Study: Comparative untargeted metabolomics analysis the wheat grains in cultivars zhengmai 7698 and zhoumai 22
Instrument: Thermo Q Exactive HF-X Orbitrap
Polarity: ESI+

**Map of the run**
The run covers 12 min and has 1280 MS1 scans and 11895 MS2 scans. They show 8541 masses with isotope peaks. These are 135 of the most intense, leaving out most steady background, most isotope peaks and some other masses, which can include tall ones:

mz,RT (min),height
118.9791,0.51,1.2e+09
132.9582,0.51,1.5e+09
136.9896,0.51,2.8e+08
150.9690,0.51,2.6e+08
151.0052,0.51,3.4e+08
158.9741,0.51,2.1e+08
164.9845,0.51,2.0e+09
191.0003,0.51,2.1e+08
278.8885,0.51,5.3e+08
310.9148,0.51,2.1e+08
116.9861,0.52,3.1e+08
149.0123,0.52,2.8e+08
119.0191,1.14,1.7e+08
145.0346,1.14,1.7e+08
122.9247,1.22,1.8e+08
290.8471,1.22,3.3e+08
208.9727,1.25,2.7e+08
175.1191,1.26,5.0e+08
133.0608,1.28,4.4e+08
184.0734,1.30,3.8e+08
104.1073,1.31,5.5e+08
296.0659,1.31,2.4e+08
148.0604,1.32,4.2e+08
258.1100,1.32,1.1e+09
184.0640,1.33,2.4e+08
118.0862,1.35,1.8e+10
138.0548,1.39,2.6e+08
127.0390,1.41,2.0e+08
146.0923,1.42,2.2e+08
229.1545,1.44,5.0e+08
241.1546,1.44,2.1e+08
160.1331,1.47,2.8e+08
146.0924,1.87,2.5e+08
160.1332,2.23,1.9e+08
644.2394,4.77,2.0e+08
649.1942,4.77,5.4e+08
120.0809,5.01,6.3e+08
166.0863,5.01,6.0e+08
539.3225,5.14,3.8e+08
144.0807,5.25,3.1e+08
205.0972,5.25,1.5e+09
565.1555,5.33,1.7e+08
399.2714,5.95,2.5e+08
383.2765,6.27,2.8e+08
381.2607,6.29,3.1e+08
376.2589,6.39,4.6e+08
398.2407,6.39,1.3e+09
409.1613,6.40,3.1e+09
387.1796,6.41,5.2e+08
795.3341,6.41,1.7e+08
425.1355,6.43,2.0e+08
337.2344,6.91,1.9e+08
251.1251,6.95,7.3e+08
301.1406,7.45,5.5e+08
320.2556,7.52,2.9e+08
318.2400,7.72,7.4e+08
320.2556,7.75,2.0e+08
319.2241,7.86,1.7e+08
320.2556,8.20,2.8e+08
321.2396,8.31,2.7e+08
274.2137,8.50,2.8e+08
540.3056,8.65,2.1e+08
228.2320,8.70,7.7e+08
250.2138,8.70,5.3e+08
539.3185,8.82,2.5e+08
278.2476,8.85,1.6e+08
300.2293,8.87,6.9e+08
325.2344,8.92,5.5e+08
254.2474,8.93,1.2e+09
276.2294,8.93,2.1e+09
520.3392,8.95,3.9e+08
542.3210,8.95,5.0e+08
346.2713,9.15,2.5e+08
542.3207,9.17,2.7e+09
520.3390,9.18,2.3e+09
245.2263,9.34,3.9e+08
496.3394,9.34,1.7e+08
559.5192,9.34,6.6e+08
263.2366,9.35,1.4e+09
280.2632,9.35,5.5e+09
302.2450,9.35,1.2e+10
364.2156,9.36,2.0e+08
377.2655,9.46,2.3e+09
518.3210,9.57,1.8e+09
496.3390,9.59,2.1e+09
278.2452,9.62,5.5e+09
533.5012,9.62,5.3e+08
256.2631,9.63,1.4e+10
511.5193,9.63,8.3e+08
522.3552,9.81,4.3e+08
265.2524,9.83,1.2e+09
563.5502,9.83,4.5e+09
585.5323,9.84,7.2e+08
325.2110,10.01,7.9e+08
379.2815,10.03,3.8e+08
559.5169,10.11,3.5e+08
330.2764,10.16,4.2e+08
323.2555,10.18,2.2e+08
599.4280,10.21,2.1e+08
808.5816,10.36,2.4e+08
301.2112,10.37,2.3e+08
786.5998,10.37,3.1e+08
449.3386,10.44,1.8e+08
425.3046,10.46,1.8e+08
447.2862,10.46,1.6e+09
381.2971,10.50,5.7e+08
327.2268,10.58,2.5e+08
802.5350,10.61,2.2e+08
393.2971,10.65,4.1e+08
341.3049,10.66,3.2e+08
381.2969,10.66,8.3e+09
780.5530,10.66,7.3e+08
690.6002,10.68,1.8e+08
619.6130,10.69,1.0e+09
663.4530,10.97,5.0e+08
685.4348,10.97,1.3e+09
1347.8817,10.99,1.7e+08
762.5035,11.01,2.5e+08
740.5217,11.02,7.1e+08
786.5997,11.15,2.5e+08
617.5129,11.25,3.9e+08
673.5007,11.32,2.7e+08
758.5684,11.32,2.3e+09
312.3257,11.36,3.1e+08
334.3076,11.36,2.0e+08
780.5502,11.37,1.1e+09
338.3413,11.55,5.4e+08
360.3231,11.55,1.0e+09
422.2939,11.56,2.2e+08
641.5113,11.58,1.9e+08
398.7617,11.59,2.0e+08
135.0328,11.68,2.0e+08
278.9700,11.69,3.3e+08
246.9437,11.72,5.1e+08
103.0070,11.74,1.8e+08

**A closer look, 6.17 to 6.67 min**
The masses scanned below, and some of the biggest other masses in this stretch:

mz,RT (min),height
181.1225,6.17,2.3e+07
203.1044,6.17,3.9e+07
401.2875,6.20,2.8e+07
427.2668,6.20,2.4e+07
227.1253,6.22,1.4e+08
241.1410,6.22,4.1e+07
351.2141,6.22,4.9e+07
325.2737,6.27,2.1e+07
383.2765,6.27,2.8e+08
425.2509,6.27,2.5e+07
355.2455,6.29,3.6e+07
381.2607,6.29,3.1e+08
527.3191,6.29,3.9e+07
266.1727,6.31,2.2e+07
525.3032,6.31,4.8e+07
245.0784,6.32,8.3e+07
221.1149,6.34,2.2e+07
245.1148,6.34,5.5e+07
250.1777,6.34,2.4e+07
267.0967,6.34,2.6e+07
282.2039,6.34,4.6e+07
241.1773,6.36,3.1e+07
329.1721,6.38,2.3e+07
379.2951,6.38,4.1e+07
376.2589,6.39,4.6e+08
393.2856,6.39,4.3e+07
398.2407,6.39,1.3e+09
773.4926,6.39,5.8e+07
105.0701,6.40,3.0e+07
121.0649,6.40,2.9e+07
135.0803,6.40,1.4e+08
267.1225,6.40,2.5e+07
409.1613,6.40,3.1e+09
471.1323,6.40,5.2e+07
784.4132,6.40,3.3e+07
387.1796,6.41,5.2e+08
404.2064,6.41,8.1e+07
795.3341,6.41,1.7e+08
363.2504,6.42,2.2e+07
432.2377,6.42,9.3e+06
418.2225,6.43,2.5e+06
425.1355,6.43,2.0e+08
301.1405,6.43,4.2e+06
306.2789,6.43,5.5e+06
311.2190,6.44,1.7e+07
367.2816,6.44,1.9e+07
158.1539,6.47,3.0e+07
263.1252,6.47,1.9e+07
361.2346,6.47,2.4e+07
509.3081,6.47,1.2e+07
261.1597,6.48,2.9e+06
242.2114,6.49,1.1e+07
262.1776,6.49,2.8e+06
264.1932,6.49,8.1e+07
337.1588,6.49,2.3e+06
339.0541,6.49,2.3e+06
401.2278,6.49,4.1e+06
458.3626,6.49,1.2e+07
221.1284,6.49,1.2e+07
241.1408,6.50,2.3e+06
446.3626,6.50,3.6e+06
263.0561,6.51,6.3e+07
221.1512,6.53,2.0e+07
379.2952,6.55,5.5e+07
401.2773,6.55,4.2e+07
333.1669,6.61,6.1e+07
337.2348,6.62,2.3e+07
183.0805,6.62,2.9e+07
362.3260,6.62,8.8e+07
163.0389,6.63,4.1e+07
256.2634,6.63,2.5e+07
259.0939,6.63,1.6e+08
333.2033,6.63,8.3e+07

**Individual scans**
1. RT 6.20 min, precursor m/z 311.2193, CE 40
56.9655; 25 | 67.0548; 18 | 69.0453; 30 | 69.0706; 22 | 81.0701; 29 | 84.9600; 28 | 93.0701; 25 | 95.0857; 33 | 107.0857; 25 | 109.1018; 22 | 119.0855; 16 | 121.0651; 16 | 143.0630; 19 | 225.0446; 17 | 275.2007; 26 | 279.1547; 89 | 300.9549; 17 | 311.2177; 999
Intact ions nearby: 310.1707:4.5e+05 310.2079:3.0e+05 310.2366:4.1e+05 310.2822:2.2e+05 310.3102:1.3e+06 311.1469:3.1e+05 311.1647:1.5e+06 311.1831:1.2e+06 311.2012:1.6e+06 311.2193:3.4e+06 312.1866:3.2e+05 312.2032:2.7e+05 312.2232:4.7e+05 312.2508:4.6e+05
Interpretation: Small ions: 109.1018 C8H13+, 107.0857 C8H11+, 95.0857 C7H11+, 93.0701 C7H9+, 81.0701 C6H9+, 69.0706 C5H9+, 69.0453 C3H5N2+, 67.0548 C5H7+. The spectrum may be mixed.

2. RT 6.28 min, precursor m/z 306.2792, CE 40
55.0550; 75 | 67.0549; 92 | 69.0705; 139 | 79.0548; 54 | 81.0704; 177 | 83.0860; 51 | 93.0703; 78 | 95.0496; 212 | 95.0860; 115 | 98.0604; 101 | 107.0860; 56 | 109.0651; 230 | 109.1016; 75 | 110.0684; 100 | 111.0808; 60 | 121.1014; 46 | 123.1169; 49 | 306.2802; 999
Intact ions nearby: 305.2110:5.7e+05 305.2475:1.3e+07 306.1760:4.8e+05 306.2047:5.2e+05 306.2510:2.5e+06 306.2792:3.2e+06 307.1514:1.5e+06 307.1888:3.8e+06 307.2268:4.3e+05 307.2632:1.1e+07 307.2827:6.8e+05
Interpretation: The ion is C20H36NO+. A better scan would help confirm this. Estimated probability 0.92. The spectrum may be mixed.
Assigned peaks: 55.0550: C4H7+; 67.0549: C5H7+; 69.0705: C5H9+; 79.0548: C6H7+; 81.0704: C6H9+; 83.0860: C6H11+; 93.0703: C7H9+; 95.0496: C6H7O+; 95.0860: C7H11+; 98.0604: C5H8NO+; 107.0860: C8H11+ (loss of C12H25NO); 109.0651: C7H9O+ (loss of C13H27N); 109.1016: C8H13+ (loss of C12H23NO); 111.0808: C7H11O+ (loss of C13H25N); 121.1014: C9H13+ (loss of C11H23NO); 123.1169: C9H15+ (loss of C11H21NO); 306.2802: C20H36NO+ precursor

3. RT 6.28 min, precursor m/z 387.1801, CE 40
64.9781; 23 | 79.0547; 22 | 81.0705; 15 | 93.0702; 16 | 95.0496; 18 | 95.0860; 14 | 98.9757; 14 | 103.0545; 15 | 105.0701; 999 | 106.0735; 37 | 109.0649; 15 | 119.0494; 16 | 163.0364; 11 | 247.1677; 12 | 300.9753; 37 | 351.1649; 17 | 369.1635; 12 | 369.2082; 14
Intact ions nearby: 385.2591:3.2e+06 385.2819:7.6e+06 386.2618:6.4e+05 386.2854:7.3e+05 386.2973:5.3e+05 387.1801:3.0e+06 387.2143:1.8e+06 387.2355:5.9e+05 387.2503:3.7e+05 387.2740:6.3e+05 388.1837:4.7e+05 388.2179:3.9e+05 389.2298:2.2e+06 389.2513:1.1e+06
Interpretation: [M+H]+ of C22H26O6; best candidate, uncertain: Cc1ccc(C2OC3COC(c4ccc(C)cc4)OC3C(C(O)CO)O2)cc1. Estimated probability 0.58. The spectrum may be mixed.
Possible structures for C22H26O6 [M+H]+ (probability): Cc1ccc(C2OC3COC(c4ccc(C)cc4)OC3C(C(O)CO)O2)cc1, p=58%; other, p=42%
Assigned peaks: 105.0701: C8H9+

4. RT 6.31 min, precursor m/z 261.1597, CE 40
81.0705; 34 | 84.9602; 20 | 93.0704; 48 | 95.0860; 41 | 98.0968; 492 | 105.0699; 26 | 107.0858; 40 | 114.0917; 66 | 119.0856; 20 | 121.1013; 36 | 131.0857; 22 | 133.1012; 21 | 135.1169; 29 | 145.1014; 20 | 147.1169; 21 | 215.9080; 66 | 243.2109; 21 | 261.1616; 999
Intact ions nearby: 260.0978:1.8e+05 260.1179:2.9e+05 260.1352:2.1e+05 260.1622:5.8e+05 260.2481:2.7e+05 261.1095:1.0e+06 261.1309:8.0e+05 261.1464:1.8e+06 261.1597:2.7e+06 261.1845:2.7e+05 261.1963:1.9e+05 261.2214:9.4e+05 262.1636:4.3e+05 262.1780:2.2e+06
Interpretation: Likely formula C15H20N2O2 ([M+H]+, ion C15H21N2O2+). Estimated probability 0.76. The spectrum may be mixed.
Assigned peaks: 81.0705: C6H9+ (loss of C9H12N2O2); 93.0704: C7H9+ (loss of C8H12N2O2); 95.0860: C7H11+ (loss of C8H10N2O2); 98.0968: C6H12N+ (loss of C9H9NO2); 105.0699: C8H9+ (loss of C7H12N2O2); 107.0858: C8H11+ (loss of C7H10N2O2); 114.0917: C6H12NO+ (loss of C9H9NO); 119.0856: C9H11+ (loss of C6H10N2O2); 121.1013: C9H13+ (loss of C6H8N2O2); 131.0857: C10H11+ (loss of C5H10N2O2); 133.1012: C10H13+ (loss of C5H8N2O2); 135.1169: C10H15+ (loss of C5H6N2O2); 145.1014: C11H13+ (loss of C4H8N2O2); 147.1169: C11H15+ (loss of C4H6N2O2); 261.1616: C15H21N2O2+ precursor

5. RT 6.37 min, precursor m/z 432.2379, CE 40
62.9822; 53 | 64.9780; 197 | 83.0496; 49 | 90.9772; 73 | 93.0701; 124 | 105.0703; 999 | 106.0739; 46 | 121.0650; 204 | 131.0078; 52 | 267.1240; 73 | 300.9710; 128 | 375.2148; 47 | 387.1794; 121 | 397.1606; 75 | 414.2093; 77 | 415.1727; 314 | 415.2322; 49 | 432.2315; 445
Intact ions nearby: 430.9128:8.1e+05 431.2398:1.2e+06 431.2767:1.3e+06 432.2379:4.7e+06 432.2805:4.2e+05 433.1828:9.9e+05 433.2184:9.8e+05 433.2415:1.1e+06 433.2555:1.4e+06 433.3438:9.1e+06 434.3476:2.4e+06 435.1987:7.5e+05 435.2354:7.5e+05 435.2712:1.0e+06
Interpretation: Tentative composition C24H34NO6+. Estimated probability 0.51.
Assigned peaks: 83.0496: C5H7O+; 93.0701: C7H9+; 105.0703: C8H9+; 121.0650: C8H9O+; 267.1240: C14H19O5+ (loss of C10H15NO); 387.1794: C22H27O6+ (loss of C2H7N)

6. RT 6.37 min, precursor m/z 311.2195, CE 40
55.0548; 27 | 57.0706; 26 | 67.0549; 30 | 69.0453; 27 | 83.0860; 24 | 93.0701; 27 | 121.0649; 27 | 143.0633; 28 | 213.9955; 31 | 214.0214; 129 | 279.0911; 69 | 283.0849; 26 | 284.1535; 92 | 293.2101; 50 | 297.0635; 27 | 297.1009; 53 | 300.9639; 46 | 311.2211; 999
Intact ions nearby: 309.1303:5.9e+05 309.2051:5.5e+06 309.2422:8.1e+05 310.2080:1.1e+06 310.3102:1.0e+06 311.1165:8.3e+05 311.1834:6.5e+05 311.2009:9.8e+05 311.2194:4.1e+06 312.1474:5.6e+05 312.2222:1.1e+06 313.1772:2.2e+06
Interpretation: Losses from the precursor: H2O to 293.2101. Small ions: 93.0701 C7H9+, 83.0860 C6H11+, 69.0453 C3H5N2+, 67.0549 C5H7+, 57.0706 C4H9+, 55.0548 C4H7+.

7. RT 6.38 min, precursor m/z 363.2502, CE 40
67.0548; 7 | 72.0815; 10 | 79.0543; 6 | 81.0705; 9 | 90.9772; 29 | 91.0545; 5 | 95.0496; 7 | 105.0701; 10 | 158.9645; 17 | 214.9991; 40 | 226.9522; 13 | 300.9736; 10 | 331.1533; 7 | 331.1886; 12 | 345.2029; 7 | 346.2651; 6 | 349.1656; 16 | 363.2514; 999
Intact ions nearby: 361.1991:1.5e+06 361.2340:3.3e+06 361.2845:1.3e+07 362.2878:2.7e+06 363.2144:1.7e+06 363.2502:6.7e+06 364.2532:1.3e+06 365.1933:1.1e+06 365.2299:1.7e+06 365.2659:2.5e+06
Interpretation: The ion is C20H36NaO4+. Another ion of the same compound would help confirm this.

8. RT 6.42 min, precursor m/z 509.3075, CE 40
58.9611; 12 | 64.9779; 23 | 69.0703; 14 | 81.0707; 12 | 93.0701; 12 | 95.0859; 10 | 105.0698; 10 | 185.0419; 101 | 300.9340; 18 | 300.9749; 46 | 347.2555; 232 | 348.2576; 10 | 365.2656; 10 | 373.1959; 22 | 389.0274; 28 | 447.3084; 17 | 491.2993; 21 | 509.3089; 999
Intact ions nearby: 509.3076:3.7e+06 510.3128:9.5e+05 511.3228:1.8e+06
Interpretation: Likely formula C26H46O8 ([M+Na]+, ion C26H46NaO8+). A better scan would help confirm this. Estimated probability 0.91.
Assigned peaks: 69.0703: C5H9+; 81.0707: C6H9+; 93.0701: C7H9+; 95.0859: C7H11+; 105.0698: C8H9+; 185.0419: C6H10NaO5+; 347.2555: C20H36NaO3+ (loss of C6H10O5); 365.2656: C20H38NaO4+ (loss of C6H8O4); 447.3084: C25H44NaO5+ (loss of CH2O3); 491.2993: C26H44NaO7+ (loss of H2O); 509.3089: C26H46NaO8+ precursor

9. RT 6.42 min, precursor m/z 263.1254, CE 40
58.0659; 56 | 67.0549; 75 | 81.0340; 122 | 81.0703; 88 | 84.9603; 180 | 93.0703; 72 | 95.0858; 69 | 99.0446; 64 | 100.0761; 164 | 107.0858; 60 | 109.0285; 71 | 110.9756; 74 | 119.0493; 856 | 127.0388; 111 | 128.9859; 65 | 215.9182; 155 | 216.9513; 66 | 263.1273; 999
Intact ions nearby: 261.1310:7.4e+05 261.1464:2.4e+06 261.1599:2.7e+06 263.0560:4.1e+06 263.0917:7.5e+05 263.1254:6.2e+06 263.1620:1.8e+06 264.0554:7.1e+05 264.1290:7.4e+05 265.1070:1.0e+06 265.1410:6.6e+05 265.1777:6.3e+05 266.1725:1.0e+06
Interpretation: Small ions: 109.0285 C6H5O2+, 107.0858 C8H11+, 100.0761 C5H10NO+, 99.0446 C5H7O2+, 95.0858 C7H11+, 93.0703 C7H9+, 81.0703 C6H9+, 81.0340 C5H5O+, 67.0549 C5H7+, 58.0659 C3H8N+. The spectrum may be mixed.

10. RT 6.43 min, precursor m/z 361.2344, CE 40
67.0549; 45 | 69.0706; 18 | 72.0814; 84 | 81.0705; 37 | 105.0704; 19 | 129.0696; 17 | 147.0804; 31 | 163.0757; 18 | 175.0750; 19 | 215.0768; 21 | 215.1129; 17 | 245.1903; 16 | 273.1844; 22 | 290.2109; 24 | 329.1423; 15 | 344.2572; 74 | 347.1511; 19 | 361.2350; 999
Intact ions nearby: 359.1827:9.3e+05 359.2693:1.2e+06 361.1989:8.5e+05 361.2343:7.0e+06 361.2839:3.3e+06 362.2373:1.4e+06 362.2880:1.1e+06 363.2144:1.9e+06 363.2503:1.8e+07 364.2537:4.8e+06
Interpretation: Likely formula C20H34O4 ([M+Na]+, ion C20H34NaO4+). Another ion of the same compound would help confirm this. Estimated probability 0.77.
Assigned peaks: 67.0549: C5H7+; 69.0706: C5H9+; 81.0705: C6H9+; 105.0704: C8H9+; 129.0696: C10H9+; 147.0804: C10H11O+; 163.0757: C10H11O2+; 175.0750: C11H11O2+; 245.1903: C17H25O+; 361.2350: C20H34NaO4+ precursor

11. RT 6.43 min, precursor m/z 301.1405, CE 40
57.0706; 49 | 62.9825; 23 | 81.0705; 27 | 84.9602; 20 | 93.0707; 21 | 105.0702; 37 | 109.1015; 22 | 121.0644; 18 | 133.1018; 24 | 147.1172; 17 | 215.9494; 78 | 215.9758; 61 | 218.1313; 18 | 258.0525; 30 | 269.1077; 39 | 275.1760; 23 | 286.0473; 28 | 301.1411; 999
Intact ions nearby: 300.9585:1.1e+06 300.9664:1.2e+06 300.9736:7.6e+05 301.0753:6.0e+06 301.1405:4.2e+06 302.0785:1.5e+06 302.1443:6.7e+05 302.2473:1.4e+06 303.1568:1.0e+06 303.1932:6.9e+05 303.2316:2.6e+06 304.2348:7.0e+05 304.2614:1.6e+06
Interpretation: Tentative composition C16H22NaO4+. Estimated probability 0.58. The spectrum may be mixed.
Assigned peaks: 57.0706: C4H9+; 81.0705: C6H9+; 93.0707: C7H9+; 105.0702: C8H9+ (loss of C8H13NaO4); 109.1015: C8H13+ (loss of C8H9NaO4); 121.0644: C8H9O+ (loss of C8H13NaO3); 133.1018: C10H13+ (loss of C6H9NaO4); 147.1172: C11H15+ (loss of C5H7NaO4); 218.1313: C14H18O2+•; 301.1411: C16H22NaO4+ precursor

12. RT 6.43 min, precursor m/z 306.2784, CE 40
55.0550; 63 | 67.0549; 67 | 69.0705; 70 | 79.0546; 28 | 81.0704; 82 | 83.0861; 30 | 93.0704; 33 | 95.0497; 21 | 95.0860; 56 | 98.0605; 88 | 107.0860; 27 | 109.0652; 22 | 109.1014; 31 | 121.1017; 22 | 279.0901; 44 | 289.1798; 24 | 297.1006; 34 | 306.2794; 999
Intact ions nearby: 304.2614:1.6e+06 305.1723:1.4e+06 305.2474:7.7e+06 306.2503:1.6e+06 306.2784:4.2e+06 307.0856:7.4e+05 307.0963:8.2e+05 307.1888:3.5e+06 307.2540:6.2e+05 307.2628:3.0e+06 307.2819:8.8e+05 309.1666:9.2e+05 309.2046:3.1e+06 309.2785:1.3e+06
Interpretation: The ion is C20H36NO+. Estimated probability 0.99.
Assigned peaks: 55.0550: C4H7+; 67.0549: C5H7+; 69.0705: C5H9+; 79.0546: C6H7+; 81.0704: C6H9+; 83.0861: C6H11+; 93.0704: C7H9+; 95.0497: C6H7O+; 95.0860: C7H11+; 98.0605: C5H8NO+; 107.0860: C8H11+ (loss of C12H25NO); 109.0652: C7H9O+ (loss of C13H27N); 109.1014: C8H13+ (loss of C12H23NO); 121.1017: C9H13+ (loss of C11H23NO); 306.2794: C20H36NO+ precursor

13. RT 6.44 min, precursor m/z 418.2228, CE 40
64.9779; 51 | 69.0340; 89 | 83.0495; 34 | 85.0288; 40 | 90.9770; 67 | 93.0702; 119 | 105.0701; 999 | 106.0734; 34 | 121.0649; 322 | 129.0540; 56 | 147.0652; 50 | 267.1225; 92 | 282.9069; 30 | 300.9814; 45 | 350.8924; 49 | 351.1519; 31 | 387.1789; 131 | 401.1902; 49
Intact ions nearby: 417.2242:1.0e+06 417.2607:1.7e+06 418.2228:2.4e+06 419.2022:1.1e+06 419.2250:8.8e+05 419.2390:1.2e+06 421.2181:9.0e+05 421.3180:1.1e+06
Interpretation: Ion C22H29N5NaO2+; neutral C22H29N5O2, RDBE 11; structure open.
Assigned peaks: 69.0340: C4H5O+; 85.0288: C4H5O2+; 93.0702: C7H9+; 105.0701: C8H9+; 121.0649: C8H9O+; 147.0652: C5H8N4Na+; 267.1225: C13H16N4NaO+ (loss of C9H13NO); 387.1789: C21H24N4NaO2+ (loss of CH5N)

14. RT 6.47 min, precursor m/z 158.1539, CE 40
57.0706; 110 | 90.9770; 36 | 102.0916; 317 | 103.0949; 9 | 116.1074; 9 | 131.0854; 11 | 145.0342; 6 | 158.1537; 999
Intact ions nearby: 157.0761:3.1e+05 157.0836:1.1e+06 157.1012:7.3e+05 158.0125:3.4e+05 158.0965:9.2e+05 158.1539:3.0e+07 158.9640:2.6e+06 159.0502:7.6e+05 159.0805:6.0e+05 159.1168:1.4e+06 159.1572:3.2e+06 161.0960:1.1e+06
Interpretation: Likely formula C9H19NO ([M+H]+, ion C9H20NO+). Estimated probability 0.98.
Assigned peaks: 57.0706: C4H9+ (loss of C5H11NO); 102.0916: C5H12NO+ (loss of C4H8); 158.1537: C9H20NO+ precursor

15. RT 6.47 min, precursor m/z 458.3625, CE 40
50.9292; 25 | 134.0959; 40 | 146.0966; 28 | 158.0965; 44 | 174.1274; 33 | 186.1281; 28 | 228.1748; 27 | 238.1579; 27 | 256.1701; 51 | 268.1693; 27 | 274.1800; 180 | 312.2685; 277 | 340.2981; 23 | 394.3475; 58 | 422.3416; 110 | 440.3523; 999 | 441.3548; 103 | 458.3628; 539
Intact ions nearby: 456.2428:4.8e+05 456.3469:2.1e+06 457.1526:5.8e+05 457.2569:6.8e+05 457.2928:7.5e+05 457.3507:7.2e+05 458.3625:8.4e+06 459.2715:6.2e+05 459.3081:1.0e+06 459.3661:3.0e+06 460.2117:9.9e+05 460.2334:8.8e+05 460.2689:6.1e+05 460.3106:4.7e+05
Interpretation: The ion is C29H48NO3+. Estimated probability 0.99.
Assigned peaks: 158.0965: C11H12N+; 256.1701: C17H22NO+; 274.1800: C17H24NO2+ (loss of C12H24O); 312.2685: C22H34N+ (loss of C7H14O3); 394.3475: C28H44N+ (loss of CH2O2 + H2O); 422.3416: C29H44NO+ (loss of 2 H2O); 440.3523: C29H46NO2+ (loss of H2O); 458.3628: C29H48NO3+ precursor

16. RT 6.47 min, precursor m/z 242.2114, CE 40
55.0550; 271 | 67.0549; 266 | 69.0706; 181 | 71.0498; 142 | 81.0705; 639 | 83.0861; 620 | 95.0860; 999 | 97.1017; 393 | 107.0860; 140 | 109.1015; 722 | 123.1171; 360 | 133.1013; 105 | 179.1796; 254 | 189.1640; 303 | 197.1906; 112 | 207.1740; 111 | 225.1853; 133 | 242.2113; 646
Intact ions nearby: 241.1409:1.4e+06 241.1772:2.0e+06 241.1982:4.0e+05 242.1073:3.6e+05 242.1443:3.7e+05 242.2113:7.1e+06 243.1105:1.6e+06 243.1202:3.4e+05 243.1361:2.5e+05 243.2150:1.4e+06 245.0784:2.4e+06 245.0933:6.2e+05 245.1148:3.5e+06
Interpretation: The ion is C14H28NO2+. Estimated probability 0.99.
Assigned peaks: 55.0550: C4H7+ (loss of C10H21NO2); 67.0549: C5H7+ (loss of C9H21NO2); 69.0706: C5H9+ (loss of C9H19NO2); 71.0498: C4H7O+ (loss of C10H21NO); 81.0705: C6H9+ (loss of C8H19NO2); 83.0861: C6H11+ (loss of C8H17NO2); 95.0860: C7H11+ (loss of C7H17NO2); 97.1017: C7H13+ (loss of C7H15NO2); 107.0860: C8H11+; 109.1015: C8H13+ (loss of C6H15NO2); 123.1171: C9H15+ (loss of C5H13NO2); 133.1013: C10H13+; 179.1796: C13H23+ (loss of CH5NO2); 189.1640: C14H21+ (loss of 2 H2O + NH3); 197.1906: C13H25O+ (loss of CH3NO); 207.1740: C14H23O+ (loss of H2O + NH3); 225.1853: C14H25O2+ (loss of NH3); 242.2113: C14H28NO2+ precursor

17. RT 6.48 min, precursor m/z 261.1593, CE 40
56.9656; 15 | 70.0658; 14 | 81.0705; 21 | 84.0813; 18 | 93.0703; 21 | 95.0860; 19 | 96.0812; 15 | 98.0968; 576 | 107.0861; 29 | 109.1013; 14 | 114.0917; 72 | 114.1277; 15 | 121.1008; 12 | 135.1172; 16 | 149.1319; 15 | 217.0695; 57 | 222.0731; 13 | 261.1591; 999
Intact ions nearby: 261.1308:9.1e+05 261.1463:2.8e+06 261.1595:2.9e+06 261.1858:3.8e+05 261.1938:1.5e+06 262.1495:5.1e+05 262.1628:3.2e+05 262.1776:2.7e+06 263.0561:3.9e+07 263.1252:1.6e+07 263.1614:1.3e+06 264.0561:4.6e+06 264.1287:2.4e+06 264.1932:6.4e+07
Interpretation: Likely formula C15H20N2O2 ([M+H]+, ion C15H21N2O2+). Estimated probability 0.92.
Assigned peaks: 98.0968: C6H12N+ (loss of C9H9NO2); 107.0861: C8H11+ (loss of C7H10N2O2); 114.0917: C6H12NO+ (loss of C9H9NO); 261.1591: C15H21N2O2+ precursor

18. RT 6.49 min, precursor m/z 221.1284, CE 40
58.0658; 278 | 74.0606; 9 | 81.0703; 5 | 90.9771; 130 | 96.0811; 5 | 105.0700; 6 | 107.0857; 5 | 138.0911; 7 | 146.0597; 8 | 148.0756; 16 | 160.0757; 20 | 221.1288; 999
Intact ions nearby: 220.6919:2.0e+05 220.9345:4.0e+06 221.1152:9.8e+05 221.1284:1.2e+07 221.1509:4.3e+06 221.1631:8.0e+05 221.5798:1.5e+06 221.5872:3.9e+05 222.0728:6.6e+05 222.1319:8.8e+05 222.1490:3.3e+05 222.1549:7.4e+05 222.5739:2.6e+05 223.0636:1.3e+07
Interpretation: [M+H]+ of C12H16N2O2; best candidate, uncertain: O=c1cccc2n1CC1CC2CN(CO)C1. Estimated probability 0.52. The spectrum may be mixed.
Possible structures for C12H16N2O2 [M+H]+ (probability): O=c1cccc2n1CC1CC2CN(CO)C1, p=52%; CN1CC2CC(C1)C(O)n1c2cccc1=O, p=6%; other, p=42%
Assigned peaks: 58.0658: C3H8N+ (loss of C9H9NO2); 148.0756: C9H10NO+ (loss of C3H7NO); 160.0757: C10H10NO+ (loss of C2H7NO); 221.1288: C12H17N2O2+ precursor

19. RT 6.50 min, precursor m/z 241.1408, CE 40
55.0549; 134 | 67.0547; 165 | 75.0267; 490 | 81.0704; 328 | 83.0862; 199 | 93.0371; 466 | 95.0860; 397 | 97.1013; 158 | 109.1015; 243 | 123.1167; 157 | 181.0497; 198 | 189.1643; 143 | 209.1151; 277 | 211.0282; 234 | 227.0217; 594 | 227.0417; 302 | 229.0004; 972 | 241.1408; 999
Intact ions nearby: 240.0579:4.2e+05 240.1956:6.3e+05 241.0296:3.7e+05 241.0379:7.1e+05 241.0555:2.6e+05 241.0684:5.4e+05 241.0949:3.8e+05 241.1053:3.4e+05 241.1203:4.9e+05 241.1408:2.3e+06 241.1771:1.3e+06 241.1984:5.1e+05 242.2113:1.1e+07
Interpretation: Likely formula C11H22O4 ([M+Na]+, ion C11H22NaO4+). The spectrum may be mixed.

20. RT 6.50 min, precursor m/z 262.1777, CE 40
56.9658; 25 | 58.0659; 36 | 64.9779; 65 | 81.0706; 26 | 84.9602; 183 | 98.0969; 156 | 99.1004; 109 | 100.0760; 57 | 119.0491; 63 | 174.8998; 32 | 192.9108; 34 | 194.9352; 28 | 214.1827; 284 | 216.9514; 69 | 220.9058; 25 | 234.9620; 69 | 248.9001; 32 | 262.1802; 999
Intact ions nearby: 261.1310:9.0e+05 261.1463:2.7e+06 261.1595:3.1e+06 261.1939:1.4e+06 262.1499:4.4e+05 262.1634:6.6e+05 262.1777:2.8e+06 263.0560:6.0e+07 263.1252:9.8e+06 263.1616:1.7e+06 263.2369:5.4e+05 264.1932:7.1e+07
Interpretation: Small ions: 100.0760 C5H10NO+, 98.0969 C6H12N+, 81.0706 C6H9+, 58.0659 C3H8N+.

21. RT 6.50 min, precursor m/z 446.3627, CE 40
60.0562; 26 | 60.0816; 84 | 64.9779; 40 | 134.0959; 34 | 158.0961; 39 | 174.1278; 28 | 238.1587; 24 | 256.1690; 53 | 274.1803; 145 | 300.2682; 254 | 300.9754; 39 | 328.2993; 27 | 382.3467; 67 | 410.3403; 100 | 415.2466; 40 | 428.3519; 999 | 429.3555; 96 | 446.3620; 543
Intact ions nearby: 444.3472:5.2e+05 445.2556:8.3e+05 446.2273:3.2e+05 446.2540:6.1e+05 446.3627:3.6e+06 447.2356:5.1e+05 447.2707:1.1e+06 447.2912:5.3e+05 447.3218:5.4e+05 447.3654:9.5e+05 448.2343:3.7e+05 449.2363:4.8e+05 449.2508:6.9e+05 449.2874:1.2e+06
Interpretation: The ion is C28H48NO3+. Estimated probability 1.00.
Assigned peaks: 60.0816: C3H10N+; 274.1803: C17H24NO2+ (loss of C11H24O); 300.2682: C21H34N+ (loss of C7H14O3); 382.3467: C27H44N+ (loss of CH2O2 + H2O); 428.3519: C28H46NO2+ (loss of H2O); 446.3620: C28H48NO3+ precursor

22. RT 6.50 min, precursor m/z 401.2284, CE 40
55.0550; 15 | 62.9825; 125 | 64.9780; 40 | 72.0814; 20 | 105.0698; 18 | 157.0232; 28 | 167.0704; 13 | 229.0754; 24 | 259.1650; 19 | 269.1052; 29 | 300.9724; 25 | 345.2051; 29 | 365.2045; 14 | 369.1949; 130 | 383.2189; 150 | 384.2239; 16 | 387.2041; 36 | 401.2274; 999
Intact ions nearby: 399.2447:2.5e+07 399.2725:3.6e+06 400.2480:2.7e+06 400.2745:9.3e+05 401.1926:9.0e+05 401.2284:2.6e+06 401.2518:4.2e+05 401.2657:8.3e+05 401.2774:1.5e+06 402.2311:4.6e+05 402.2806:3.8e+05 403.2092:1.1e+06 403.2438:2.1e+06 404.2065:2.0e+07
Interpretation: Losses from the precursor: H2O to 383.2189. Small ions: 105.0698 C8H9+, 72.0814 C4H10N+, 55.0550 C4H7+. The spectrum may be mixed.

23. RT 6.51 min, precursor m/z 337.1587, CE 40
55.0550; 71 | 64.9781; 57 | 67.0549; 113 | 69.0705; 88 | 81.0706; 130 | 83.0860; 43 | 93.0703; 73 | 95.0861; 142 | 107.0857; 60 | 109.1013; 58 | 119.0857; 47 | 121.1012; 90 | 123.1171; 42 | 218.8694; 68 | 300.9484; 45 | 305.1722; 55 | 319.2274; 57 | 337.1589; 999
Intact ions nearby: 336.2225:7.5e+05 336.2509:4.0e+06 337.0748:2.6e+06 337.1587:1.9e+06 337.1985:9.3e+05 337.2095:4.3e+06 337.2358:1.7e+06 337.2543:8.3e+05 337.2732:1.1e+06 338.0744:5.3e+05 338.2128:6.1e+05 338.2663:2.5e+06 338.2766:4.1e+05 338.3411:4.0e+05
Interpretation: Small ions: 123.1171 C9H15+, 121.1012 C9H13+, 119.0857 C9H11+, 109.1013 C8H13+, 107.0857 C8H11+, 95.0861 C7H11+, 93.0703 C7H9+, 83.0860 C6H11+, 81.0706 C6H9+, 69.0705 C5H9+, 67.0549 C5H7+, 55.0550 C4H7+. The spectrum may be mixed.

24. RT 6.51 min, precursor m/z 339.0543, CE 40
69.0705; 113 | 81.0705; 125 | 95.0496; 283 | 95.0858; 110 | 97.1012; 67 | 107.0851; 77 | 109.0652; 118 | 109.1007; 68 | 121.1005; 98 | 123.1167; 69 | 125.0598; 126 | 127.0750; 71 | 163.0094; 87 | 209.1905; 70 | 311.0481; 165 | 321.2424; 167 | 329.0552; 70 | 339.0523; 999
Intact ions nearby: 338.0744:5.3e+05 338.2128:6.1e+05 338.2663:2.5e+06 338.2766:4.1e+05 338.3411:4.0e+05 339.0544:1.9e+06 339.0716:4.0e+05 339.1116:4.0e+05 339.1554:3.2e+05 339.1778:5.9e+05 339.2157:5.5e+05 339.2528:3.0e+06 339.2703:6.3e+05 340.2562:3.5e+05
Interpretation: Small ions: 123.1167 C9H15+, 109.1007 C8H13+, 109.0652 C7H9O+, 107.0851 C8H11+, 97.1012 C7H13+, 95.0858 C7H11+, 95.0496 C6H7O+, 81.0705 C6H9+, 69.0705 C5H9+. The spectrum may be mixed.

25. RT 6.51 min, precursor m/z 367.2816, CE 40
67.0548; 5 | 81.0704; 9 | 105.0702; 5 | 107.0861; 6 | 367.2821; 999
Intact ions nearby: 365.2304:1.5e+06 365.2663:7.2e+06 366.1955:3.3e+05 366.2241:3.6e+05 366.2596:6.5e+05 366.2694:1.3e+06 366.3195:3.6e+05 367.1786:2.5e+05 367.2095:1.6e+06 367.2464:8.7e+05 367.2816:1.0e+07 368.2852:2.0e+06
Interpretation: The ion is C20H40NaO4+. Another ion of the same compound would help confirm this. Estimated probability 0.98.
Assigned peaks: 67.0548: C5H7+; 81.0704: C6H9+; 105.0702: C8H9+; 107.0861: C8H11+; 367.2821: C20H40NaO4+ precursor

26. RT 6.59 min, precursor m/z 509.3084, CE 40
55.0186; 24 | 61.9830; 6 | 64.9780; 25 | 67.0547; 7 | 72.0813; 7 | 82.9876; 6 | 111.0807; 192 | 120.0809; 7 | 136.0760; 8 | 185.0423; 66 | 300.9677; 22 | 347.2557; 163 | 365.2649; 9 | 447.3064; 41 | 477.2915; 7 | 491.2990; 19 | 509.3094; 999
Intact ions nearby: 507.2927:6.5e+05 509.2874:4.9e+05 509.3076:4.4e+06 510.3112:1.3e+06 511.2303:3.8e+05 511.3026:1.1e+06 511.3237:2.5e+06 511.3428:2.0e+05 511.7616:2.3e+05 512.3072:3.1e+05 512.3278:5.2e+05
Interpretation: Likely formula C26H46O8 ([M+Na]+, ion C26H46NaO8+). Estimated probability 0.95.
Assigned peaks: 55.0186: C3H3O+; 111.0807: C7H11O+; 185.0423: C6H10NaO5+; 347.2557: C20H36NaO3+ (loss of C6H10O5); 491.2990: C26H44NaO7+ (loss of H2O); 509.3094: C26H46NaO8+ precursor

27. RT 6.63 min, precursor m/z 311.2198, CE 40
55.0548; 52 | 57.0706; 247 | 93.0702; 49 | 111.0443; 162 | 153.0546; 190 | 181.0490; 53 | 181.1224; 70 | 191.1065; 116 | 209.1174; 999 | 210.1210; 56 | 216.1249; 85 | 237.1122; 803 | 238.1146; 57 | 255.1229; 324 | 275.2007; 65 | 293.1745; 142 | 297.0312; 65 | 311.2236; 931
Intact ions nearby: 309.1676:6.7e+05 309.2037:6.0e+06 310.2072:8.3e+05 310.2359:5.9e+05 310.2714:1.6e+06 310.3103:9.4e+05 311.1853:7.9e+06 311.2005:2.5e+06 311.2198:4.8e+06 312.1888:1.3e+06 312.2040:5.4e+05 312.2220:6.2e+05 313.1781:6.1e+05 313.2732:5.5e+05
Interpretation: The ion is C18H31O4+. Estimated probability 0.99.
Assigned peaks: 55.0548: C4H7+; 57.0706: C4H9+; 93.0702: C7H9+; 111.0443: C6H7O2+; 153.0546: C8H9O3+ (loss of C10H22O); 181.1224: C11H17O2+ (loss of C7H14O2); 209.1174: C12H17O3+ (loss of C6H14O); 275.2007: C18H27O2+ (loss of 2 H2O); 311.2236: C18H31O4+ precursor

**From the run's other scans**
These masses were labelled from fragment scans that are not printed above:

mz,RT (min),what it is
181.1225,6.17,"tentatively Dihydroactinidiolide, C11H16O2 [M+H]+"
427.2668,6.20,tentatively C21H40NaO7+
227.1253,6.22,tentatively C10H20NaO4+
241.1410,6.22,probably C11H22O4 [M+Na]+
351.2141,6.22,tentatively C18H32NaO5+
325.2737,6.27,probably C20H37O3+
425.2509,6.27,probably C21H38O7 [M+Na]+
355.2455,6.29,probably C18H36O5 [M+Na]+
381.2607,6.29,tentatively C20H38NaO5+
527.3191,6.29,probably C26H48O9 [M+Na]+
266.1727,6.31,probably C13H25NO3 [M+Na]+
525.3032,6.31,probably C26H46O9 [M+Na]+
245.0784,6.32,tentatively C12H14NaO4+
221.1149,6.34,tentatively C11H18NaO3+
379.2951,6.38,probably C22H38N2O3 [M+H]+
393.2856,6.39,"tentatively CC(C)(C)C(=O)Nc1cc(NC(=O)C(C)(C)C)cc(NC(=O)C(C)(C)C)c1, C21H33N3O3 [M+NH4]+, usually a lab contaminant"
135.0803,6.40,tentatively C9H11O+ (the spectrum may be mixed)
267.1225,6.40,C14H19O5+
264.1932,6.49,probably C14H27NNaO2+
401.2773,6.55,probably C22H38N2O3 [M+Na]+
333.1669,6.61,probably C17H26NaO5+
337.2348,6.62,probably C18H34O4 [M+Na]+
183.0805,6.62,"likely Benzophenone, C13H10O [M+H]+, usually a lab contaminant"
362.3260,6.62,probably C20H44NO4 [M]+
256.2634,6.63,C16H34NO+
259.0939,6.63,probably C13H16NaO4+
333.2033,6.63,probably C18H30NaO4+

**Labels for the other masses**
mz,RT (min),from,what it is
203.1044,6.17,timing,probably [M+Na]+ of the molecule that gives 181.1225 (tentatively Dihydroactinidiolide)
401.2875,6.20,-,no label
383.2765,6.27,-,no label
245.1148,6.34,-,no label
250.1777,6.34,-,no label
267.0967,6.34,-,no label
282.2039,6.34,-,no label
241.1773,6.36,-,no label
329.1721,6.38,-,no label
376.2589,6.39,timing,"probably [M+H]+ of the molecule that gives 393.2856 (C21H33N3O3), usually a lab contaminant"
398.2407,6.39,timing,"probably [M+Na]+ of the molecule that gives 393.2856 (C21H33N3O3), usually a lab contaminant"
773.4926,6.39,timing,"probably [2M+Na]+ of the molecule that gives 393.2856 (C21H33N3O3), usually a lab contaminant"
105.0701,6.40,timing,probably an in-source fragment of the molecule that gives 363.2504 (C20H36NaO4+)
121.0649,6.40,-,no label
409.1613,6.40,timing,probably [M+Na]+ of the molecule that gives 387.1796 (C22H26O6)
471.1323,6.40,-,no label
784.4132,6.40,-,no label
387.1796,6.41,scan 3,"tentatively Cc1ccc(C2OC3COC(c4ccc(C)cc4)OC3C(C(O)CO)O2)cc1, C22H26O6 [M+H]+ (the spectrum may be mixed)"
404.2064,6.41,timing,probably [M+NH4]+ of the molecule that gives 387.1796 (C22H26O6)
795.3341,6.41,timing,probably [2M+Na]+ of the molecule that gives 387.1796 (C22H26O6)
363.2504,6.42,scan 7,probably C20H36NaO4+
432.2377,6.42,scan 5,tentatively C24H34NO6+
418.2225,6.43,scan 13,C22H29N5NaO2+
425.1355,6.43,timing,probably [M+K]+ of the molecule that gives 387.1796 (C22H26O6)
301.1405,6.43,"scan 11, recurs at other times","tentatively C16H22NaO4+ (the spectrum may be mixed) (perhaps background, or a peak's tail)"
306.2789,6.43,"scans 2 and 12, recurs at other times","probably C20H36NO+ (the spectrum may be mixed) (perhaps background, or a peak's tail)"
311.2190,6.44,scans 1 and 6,no label
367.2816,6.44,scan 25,probably C20H40NaO4+
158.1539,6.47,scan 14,probably C9H19NO [M+H]+
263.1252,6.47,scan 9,no label
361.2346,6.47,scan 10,probably C20H34O4 [M+Na]+
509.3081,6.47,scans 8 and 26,probably C26H46O8 [M+Na]+
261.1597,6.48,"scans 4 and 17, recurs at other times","probably C15H20N2O2 [M+H]+ (the spectrum may be mixed) (perhaps background, or a peak's tail)"
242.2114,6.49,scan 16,C14H28NO2+
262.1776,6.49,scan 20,no label
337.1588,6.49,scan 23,no label
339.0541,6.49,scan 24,no label
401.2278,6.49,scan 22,no label
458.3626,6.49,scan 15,C29H48NO3+
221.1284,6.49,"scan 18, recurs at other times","tentatively O=c1cccc2n1CC1CC2CN(CO)C1, C12H16N2O2 [M+H]+ (the spectrum may be mixed) (perhaps background, or a peak's tail)"
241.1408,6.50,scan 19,probably C11H22O4 [M+Na]+ (the spectrum may be mixed)
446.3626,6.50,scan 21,C28H48NO3+
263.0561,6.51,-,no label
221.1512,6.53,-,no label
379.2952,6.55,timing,probably [M+H]+ of the molecule that gives 401.2773 (C22H38N2O3)
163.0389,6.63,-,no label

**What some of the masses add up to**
- At 6.17 min, 2 masses probably come from one molecule, tentatively Dihydroactinidiolide (C11H16O2): 181.1225 [M+H]+ and 203.1044 [M+Na]+.
- At 6.39 min, 4 masses probably come from one molecule, tentatively CC(C)(C)C(=O)Nc1cc(NC(=O)C(C)(C)C)cc(NC(=O)C(C)(C)C)c1 (C21H33N3O3), usually a lab contaminant: 393.2856 [M+NH4]+, 376.2589 [M+H]+, 398.2407 [M+Na]+ and 773.4926 [2M+Na]+.
- At 6.41 min, 5 masses probably come from one molecule, tentatively Cc1ccc(C2OC3COC(c4ccc(C)cc4)OC3C(C(O)CO)O2)cc1 (C22H26O6): 387.1796 [M+H]+, 409.1613 [M+Na]+, 404.2064 [M+NH4]+, 425.1355 [M+K]+ and 795.3341 [2M+Na]+.
- At 6.55 min, 2 masses probably come from one molecule, C22H38N2O3: 401.2773 [M+Na]+ and 379.2952 [M+H]+.